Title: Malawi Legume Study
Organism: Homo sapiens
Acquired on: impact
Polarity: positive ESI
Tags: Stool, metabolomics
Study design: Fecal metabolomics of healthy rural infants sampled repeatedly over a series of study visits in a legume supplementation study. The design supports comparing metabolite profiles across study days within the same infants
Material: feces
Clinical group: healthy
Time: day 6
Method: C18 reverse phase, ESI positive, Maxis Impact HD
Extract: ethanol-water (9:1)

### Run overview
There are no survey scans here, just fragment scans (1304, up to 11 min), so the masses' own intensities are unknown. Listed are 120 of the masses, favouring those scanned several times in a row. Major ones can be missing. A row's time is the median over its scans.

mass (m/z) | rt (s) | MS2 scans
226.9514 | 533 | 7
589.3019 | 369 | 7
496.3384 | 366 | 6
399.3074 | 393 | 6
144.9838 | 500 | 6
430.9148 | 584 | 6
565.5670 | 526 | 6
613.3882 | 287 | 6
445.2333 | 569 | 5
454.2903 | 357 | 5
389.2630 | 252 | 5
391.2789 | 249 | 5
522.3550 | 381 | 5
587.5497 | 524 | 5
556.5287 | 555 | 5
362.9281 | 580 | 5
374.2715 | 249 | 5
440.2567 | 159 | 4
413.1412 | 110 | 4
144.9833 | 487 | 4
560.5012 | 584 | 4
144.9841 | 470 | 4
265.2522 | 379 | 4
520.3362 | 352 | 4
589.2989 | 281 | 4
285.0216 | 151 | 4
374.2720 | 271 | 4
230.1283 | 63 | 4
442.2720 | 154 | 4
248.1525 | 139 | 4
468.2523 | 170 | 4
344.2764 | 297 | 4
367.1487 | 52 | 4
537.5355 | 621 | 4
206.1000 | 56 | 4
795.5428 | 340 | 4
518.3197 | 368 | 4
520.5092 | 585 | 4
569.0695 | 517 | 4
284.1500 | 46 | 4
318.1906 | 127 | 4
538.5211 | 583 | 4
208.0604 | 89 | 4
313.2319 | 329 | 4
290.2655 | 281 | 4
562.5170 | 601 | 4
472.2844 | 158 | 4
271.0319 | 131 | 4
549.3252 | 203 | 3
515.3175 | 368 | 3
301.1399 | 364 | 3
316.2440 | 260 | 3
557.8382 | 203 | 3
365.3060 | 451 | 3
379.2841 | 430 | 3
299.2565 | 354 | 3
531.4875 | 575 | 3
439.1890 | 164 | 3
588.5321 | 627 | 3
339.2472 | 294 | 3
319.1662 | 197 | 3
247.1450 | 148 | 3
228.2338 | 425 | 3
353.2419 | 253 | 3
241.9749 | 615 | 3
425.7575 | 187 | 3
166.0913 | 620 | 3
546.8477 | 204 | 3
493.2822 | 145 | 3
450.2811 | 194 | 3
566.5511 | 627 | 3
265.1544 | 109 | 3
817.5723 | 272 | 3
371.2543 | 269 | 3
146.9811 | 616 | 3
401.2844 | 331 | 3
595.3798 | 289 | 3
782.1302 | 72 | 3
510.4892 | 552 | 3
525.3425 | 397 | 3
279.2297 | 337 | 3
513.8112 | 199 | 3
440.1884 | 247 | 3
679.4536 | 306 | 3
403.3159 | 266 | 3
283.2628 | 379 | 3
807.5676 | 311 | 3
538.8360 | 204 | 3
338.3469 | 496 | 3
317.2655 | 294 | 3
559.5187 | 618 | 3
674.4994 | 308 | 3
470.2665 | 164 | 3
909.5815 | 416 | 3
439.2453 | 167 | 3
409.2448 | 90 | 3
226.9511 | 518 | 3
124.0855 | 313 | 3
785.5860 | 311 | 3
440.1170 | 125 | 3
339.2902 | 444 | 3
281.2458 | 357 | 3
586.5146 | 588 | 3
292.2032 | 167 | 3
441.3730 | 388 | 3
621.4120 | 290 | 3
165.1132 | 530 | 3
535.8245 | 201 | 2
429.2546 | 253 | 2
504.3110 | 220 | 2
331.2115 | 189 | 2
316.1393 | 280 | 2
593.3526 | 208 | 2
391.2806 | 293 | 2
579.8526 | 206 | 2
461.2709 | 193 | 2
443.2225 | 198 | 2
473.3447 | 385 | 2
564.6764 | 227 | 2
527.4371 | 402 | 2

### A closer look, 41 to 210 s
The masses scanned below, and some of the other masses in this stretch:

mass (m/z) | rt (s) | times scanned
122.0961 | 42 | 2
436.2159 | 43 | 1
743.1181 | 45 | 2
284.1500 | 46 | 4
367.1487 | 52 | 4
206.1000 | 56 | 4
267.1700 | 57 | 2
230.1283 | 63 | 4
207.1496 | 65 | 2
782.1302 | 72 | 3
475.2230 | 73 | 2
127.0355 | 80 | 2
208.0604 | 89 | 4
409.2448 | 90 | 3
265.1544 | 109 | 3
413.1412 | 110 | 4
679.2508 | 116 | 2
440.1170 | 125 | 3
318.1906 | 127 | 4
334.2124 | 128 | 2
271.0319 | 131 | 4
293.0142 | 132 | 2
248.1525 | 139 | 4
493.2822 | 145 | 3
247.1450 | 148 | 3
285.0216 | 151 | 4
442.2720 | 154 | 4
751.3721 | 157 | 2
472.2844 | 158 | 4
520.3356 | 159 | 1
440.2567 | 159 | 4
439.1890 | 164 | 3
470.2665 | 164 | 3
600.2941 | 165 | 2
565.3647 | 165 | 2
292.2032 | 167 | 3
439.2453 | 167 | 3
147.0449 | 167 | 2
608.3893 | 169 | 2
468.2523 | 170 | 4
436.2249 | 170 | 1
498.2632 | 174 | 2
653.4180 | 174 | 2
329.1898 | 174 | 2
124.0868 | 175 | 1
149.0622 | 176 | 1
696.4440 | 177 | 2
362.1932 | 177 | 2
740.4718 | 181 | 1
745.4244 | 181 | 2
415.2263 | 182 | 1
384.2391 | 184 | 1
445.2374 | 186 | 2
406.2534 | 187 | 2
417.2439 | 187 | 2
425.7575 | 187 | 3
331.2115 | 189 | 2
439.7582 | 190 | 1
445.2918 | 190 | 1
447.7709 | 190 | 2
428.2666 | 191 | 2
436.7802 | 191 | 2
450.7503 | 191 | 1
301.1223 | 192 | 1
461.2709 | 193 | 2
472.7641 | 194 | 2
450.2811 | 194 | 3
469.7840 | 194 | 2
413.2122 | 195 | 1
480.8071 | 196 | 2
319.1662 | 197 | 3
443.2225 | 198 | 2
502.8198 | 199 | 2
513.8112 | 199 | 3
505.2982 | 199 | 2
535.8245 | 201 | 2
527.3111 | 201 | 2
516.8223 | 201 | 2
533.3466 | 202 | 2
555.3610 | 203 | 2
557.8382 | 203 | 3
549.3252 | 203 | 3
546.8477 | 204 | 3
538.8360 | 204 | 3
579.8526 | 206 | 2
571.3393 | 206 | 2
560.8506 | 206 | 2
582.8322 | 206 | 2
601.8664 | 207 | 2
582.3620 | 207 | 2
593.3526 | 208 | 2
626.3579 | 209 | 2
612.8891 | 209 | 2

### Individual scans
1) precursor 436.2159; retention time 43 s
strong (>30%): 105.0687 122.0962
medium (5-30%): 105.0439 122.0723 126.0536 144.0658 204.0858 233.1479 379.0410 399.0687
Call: Low-mass fragments fit 144.0658 C6H10NO3+, 122.0962 C8H12N+. No formula scored well. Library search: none.

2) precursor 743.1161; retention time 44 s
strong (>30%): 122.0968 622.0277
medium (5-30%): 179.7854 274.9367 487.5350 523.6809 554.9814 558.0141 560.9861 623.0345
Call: Low-mass fragments fit 122.0968 C8H12N+. No formula scored well. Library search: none.

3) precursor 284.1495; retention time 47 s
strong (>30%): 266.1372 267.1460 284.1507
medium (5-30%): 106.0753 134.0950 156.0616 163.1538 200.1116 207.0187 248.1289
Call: Tentative composition C14H22NO5+. Estimated probability 0.55.
Assigned peaks:
m/z 248.1289 C14H18NO3+
m/z 266.1372 C14H20NO4+
m/z 284.1507 C14H22NO5+ (precursor)

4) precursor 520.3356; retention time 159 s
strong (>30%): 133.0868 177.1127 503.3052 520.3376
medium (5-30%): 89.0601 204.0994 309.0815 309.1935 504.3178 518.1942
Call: [M+NH4]+ of C22H46O12, probably undecaethylene glycol, OCCOCCOCCOCCOCCOCCOCCOCCOCCOCCOCCO. Estimated probability 0.85.
Assigned peaks:
m/z 89.0601 C4H9O2+ (*CCOCCO)
m/z 133.0868 C6H13O3+ (*CCOCCOCCO)
m/z 177.1127 C8H17O4+ (*CCOCCOCCOCCO)
m/z 503.3052 C22H47O12+
m/z 520.3376 C22H50NO12+ (precursor)
Candidates for C22H46O12 [M+NH4]+, with the chance of each:
undecaethylene glycol, OCCOCCOCCOCCOCCOCCOCCOCCOCCOCCOCCO: 0.85
not listed: 0.15

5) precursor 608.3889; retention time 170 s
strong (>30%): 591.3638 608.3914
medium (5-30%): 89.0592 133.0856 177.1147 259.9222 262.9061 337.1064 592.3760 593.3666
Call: Neutral losses: NH3 to 591.3638. Low-mass fragments fit 89.0592 C4H9O2+. Possible markers: 89.0592 (polyethylene glycol unit). No formula scored well. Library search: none.

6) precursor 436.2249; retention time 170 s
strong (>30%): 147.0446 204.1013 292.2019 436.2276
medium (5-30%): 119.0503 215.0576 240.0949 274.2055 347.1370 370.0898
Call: Composition C25H30N3O4+; not identified further. A better scan would help confirm this. Estimated probability 0.94.
Assigned peaks:
m/z 119.0503 C8H7O+
m/z 147.0446 C9H7O2+
m/z 204.1013 C12H14NO2+
m/z 347.1370 C21H19N2O3+
m/z 436.2276 C25H30N3O4+ (precursor)

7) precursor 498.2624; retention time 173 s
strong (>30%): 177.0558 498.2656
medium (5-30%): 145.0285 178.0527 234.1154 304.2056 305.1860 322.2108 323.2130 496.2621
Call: No formula scored well. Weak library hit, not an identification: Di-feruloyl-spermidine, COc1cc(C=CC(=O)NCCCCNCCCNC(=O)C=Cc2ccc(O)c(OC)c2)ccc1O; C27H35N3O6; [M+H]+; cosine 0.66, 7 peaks.

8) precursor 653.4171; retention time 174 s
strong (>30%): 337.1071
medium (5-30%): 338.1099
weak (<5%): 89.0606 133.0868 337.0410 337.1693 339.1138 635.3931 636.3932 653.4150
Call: Formula candidates: C38H57N2O7+, score 0.20. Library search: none.

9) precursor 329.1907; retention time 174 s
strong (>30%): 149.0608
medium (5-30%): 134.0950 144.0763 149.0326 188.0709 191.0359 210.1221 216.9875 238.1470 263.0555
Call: No formula scored well. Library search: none.

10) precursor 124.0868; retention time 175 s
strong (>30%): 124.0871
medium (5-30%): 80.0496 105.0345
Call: Tentative composition C6H10N3+. A better scan would help confirm this.

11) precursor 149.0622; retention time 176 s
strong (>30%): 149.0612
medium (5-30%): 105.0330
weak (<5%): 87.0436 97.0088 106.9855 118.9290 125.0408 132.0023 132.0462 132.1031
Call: Low-mass fragments fit 87.0436 C4H7O2+. No formula scored well. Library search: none.

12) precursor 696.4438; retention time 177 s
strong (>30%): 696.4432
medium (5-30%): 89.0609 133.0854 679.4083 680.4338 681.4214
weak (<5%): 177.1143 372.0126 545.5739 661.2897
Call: Tentative composition C30H66NO16+. A better scan would help confirm this.

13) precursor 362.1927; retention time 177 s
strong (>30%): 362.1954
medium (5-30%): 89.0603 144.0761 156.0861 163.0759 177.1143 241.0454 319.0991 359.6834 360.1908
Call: Low-mass fragments fit 144.0761 C5H10N3O2+, 89.0603 C4H9O2+. Possible markers: 89.0603 (polyethylene glycol unit). No formula scored well. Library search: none.

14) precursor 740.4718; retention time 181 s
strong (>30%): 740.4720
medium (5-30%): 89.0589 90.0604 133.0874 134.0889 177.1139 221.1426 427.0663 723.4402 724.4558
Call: Low-mass fragments fit 89.0589 C4H9O2+. Possible markers: 89.0589 (polyethylene glycol unit). No formula scored well. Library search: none.

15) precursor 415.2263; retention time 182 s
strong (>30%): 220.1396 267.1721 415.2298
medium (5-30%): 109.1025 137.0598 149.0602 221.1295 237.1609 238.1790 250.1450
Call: Low-mass fragments fit 109.1025 C8H13+. No formula scored well. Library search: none.

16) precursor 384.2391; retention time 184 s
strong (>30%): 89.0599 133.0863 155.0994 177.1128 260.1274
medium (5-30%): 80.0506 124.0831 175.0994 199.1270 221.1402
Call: Low-mass fragments fit 89.0599 C4H9O2+, 80.0506 C5H6N+. Possible markers: 89.0599 (polyethylene glycol unit). No formula scored well. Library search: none.

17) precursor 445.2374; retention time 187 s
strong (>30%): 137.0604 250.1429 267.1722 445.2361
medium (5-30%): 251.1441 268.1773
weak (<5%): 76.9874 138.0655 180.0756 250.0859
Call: Tentative composition C24H33N2O6+. A better scan would help confirm this. Estimated probability 0.76.
Assigned peaks:
m/z 137.0604 C8H9O2+
m/z 250.1429 C14H20NO3+
m/z 267.1722 C14H23N2O3+
m/z 445.2361 C24H33N2O6+ (precursor)
Candidates for C24H32N2O6 [M+H]+, with the chance of each:
JBIR-94, COc1cc(CCC(=O)NCCCCNC(=O)CCc2ccc(O)c(OC)c2)ccc1O: 0.31
not listed: 0.69

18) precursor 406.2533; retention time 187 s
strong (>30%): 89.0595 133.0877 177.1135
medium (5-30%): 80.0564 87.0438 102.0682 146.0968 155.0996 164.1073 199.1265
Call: Low-mass fragments fit 146.0968 C10H12N+, 89.0595 C4H9O2+, 87.0438 C4H7O2+. Possible markers: 89.0595 (polyethylene glycol unit). No formula scored well. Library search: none.

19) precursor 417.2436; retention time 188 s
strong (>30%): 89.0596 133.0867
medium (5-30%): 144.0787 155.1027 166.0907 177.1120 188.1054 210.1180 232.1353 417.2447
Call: Low-mass fragments fit 133.0867 C6H13O3+, 89.0596 C4H9O2+. Possible markers: 133.0867 (polyethylene glycol unit), 89.0596 (polyethylene glycol unit). No formula scored well. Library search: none.

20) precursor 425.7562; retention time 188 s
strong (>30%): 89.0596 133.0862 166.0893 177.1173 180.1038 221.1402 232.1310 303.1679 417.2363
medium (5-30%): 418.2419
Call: Low-mass fragments fit 89.0596 C4H9O2+. Possible markers: 89.0596 (polyethylene glycol unit). No formula scored well. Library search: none.

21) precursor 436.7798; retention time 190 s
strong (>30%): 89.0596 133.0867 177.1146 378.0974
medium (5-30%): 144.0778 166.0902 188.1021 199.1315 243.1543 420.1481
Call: Low-mass fragments fit 133.0867 C6H13O3+, 89.0596 C4H9O2+. Possible markers: 133.0867 (polyethylene glycol unit), 89.0596 (polyethylene glycol unit). No formula scored well. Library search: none.

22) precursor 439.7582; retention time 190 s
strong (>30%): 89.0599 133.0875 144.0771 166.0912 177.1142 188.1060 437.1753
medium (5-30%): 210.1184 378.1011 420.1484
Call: Low-mass fragments fit 89.0599 C4H9O2+. Possible markers: 89.0599 (polyethylene glycol unit). No formula scored well. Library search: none.

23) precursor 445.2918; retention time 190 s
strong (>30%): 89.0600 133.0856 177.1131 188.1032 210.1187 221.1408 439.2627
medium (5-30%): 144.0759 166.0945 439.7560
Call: Low-mass fragments fit 144.0759 C5H10N3O2+, 89.0600 C4H9O2+. Possible markers: 89.0600 (polyethylene glycol unit). No formula scored well. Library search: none.

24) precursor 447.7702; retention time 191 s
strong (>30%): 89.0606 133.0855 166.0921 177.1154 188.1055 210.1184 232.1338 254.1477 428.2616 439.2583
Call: Low-mass fragments fit 89.0606 C4H9O2+. Possible markers: 89.0606 (polyethylene glycol unit). No formula scored well. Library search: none.

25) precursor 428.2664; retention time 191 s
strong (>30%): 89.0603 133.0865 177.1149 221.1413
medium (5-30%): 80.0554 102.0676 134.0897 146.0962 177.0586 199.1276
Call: Low-mass fragments fit 146.0962 C10H12N+, 89.0603 C4H9O2+. Possible markers: 89.0603 (polyethylene glycol unit). No formula scored well. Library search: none.

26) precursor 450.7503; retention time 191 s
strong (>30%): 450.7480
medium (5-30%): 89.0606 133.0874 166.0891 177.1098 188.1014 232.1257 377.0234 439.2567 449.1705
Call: Low-mass fragments fit 89.0606 C4H9O2+. Possible markers: 89.0606 (polyethylene glycol unit). No formula scored well. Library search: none.

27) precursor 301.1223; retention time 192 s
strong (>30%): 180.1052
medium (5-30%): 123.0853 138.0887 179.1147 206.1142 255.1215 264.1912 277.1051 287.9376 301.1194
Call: No formula scored well. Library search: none.

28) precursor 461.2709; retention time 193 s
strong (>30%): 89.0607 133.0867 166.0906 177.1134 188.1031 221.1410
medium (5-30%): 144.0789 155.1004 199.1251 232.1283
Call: Low-mass fragments fit 133.0867 C6H13O3+, 89.0607 C4H9O2+. Possible markers: 133.0867 (polyethylene glycol unit), 89.0607 (polyethylene glycol unit). No formula scored well. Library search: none.

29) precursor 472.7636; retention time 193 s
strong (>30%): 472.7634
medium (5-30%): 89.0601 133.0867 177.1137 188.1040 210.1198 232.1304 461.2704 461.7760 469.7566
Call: Low-mass fragments fit 89.0601 C4H9O2+. Possible markers: 89.0601 (polyethylene glycol unit). No formula scored well. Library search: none.

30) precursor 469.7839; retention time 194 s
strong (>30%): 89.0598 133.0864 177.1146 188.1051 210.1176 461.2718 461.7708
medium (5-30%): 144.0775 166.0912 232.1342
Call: Low-mass fragments fit 89.0598 C4H9O2+. Possible markers: 89.0598 (polyethylene glycol unit). No formula scored well. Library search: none.

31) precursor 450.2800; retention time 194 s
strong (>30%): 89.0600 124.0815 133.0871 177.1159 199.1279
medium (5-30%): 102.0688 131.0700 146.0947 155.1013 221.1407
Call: Low-mass fragments fit 89.0600 C4H9O2+. Possible markers: 89.0600 (polyethylene glycol unit). No formula scored well. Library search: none.

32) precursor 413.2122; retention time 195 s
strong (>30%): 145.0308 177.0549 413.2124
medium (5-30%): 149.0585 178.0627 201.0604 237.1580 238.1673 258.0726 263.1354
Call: No formula scored well. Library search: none.

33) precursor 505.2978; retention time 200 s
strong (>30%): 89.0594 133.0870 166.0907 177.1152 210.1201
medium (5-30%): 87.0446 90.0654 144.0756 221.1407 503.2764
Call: Low-mass fragments fit 144.0756 C5H10N3O2+, 89.0594 C4H9O2+, 87.0446 C4H7O2+. Possible markers: 89.0594 (polyethylene glycol unit). No formula scored well. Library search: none.

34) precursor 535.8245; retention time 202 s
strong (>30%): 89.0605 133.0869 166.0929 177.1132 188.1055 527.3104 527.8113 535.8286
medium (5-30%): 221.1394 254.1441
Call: Low-mass fragments fit 89.0605 C4H9O2+. Possible markers: 89.0605 (polyethylene glycol unit). No formula scored well. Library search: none.

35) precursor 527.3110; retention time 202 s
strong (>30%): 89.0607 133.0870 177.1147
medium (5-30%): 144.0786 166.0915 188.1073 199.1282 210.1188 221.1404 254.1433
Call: Low-mass fragments fit 89.0607 C4H9O2+. Possible markers: 89.0607 (polyethylene glycol unit). No formula scored well. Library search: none.

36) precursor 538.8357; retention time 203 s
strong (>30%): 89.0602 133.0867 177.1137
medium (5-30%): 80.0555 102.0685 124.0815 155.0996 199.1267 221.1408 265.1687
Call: Low-mass fragments fit 133.0867 C6H13O3+, 89.0602 C4H9O2+. Possible markers: 133.0867 (polyethylene glycol unit), 89.0602 (polyethylene glycol unit). No formula scored well. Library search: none.

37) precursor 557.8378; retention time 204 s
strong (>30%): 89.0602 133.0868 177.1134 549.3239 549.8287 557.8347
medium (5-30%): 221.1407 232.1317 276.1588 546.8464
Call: Low-mass fragments fit 89.0602 C4H9O2+. Possible markers: 89.0602 (polyethylene glycol unit). No formula scored well. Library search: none.

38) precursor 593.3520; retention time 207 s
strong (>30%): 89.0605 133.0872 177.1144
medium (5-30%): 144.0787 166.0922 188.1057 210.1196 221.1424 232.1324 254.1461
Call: Low-mass fragments fit 89.0605 C4H9O2+. Possible markers: 89.0605 (polyethylene glycol unit). No formula scored well. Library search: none.

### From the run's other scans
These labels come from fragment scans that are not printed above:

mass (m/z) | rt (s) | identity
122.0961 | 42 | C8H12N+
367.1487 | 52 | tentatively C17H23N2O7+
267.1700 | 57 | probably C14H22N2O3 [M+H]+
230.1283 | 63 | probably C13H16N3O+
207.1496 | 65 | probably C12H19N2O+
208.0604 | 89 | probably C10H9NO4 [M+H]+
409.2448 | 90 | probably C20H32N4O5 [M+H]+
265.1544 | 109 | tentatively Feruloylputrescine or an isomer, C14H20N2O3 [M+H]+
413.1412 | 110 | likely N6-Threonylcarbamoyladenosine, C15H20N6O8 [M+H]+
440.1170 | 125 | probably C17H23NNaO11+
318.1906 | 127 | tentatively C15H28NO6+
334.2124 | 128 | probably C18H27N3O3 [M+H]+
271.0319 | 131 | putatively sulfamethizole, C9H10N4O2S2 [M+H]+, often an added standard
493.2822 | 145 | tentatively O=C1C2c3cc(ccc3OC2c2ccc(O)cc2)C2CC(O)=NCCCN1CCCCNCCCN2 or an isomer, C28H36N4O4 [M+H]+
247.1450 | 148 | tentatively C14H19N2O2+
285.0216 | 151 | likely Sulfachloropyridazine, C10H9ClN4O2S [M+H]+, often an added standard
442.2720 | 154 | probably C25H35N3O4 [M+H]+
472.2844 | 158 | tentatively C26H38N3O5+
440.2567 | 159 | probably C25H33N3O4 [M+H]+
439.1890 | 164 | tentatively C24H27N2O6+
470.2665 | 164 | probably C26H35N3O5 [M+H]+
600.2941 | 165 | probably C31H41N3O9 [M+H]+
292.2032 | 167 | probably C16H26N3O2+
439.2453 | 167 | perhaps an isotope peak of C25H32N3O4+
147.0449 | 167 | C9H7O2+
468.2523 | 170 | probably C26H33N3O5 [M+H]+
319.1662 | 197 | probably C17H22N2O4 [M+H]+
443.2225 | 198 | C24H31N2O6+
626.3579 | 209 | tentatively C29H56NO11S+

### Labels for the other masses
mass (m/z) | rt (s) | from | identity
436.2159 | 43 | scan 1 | unlabelled
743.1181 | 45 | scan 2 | unlabelled
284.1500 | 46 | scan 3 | tentatively C14H22NO5+
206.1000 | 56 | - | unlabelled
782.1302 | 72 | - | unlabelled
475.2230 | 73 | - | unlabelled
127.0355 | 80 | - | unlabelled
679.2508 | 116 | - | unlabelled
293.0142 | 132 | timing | probably [M+Na]+ of the molecule that gives 271.0319 (putatively sulfamethizole), often an added standard
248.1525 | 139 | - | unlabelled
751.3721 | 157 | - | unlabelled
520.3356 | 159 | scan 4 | likely undecaethylene glycol, C22H46O12 [M+NH4]+, usually a lab contaminant
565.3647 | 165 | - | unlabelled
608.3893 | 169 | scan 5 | unlabelled
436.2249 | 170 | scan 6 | probably C25H30N3O4+
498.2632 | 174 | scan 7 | unlabelled
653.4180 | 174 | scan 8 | unlabelled
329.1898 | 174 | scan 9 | unlabelled
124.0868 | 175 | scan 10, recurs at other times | tentatively C6H10N3+ (perhaps background, or a peak's tail)
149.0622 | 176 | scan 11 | unlabelled
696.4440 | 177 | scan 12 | tentatively C30H66NO16+
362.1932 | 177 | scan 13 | unlabelled
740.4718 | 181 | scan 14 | unlabelled
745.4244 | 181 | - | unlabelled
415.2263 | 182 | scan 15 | unlabelled
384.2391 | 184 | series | likely a PEG-type polymer or detergent, one of a series 44.026 Da apart in neutral mass
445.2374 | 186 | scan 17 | tentatively C24H33N2O6+
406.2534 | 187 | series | likely a PEG-type polymer or detergent, one of a series 44.026 Da apart in neutral mass
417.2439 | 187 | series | likely a PEG-type polymer or detergent, one of a series 44.026 Da apart in neutral mass
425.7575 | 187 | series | likely a PEG-type polymer or detergent, one of a series 44.026 Da apart in neutral mass
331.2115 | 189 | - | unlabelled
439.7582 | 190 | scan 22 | unlabelled
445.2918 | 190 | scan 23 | unlabelled
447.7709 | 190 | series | likely a PEG-type polymer or detergent, one of a series 44.026 Da apart in neutral mass
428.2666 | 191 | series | likely a PEG-type polymer or detergent, one of a series 44.026 Da apart in neutral mass
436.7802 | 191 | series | likely a PEG-type polymer or detergent, one of a series 44.026 Da apart in neutral mass
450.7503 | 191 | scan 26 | unlabelled
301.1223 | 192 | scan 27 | unlabelled
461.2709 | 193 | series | likely a PEG-type polymer or detergent, one of a series 44.026 Da apart in neutral mass
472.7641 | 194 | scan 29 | unlabelled
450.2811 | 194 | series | likely a PEG-type polymer or detergent, one of a series 44.026 Da apart in neutral mass
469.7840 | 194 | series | likely a PEG-type polymer or detergent, one of a series 44.026 Da apart in neutral mass
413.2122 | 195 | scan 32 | unlabelled
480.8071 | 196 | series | likely a PEG-type polymer or detergent, one of a series 44.026 Da apart in neutral mass
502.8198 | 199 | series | likely a PEG-type polymer or detergent, one of a series 44.026 Da apart in neutral mass
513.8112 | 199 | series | likely a PEG-type polymer or detergent, one of a series 44.026 Da apart in neutral mass
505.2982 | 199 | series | likely a PEG-type polymer or detergent, one of a series 44.026 Da apart in neutral mass
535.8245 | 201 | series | likely a PEG-type polymer or detergent, one of a series 44.026 Da apart in neutral mass
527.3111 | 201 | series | likely a PEG-type polymer or detergent, one of a series 44.026 Da apart in neutral mass
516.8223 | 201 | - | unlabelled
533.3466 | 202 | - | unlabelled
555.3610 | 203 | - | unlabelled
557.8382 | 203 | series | likely a PEG-type polymer or detergent, one of a series 44.026 Da apart in neutral mass
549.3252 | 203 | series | likely a PEG-type polymer or detergent, one of a series 44.026 Da apart in neutral mass
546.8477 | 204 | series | likely a PEG-type polymer or detergent, one of a series 44.026 Da apart in neutral mass
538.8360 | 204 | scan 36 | unlabelled
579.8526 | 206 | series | likely a PEG-type polymer or detergent, one of a series 44.026 Da apart in neutral mass
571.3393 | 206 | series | likely a PEG-type polymer or detergent, one of a series 44.026 Da apart in neutral mass
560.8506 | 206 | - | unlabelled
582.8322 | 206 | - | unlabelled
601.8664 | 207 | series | likely a PEG-type polymer or detergent, one of a series 44.026 Da apart in neutral mass
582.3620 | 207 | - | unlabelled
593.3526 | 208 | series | likely a PEG-type polymer or detergent, one of a series 44.026 Da apart in neutral mass
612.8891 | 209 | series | likely a PEG-type polymer or detergent, one of a series 44.026 Da apart in neutral mass

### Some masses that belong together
- At 131 s, 2 masses probably come from one molecule, putatively sulfamethizole (C9H10N4O2S2), often an added standard: 271.0319 [M+H]+ and 293.0142 [M+Na]+.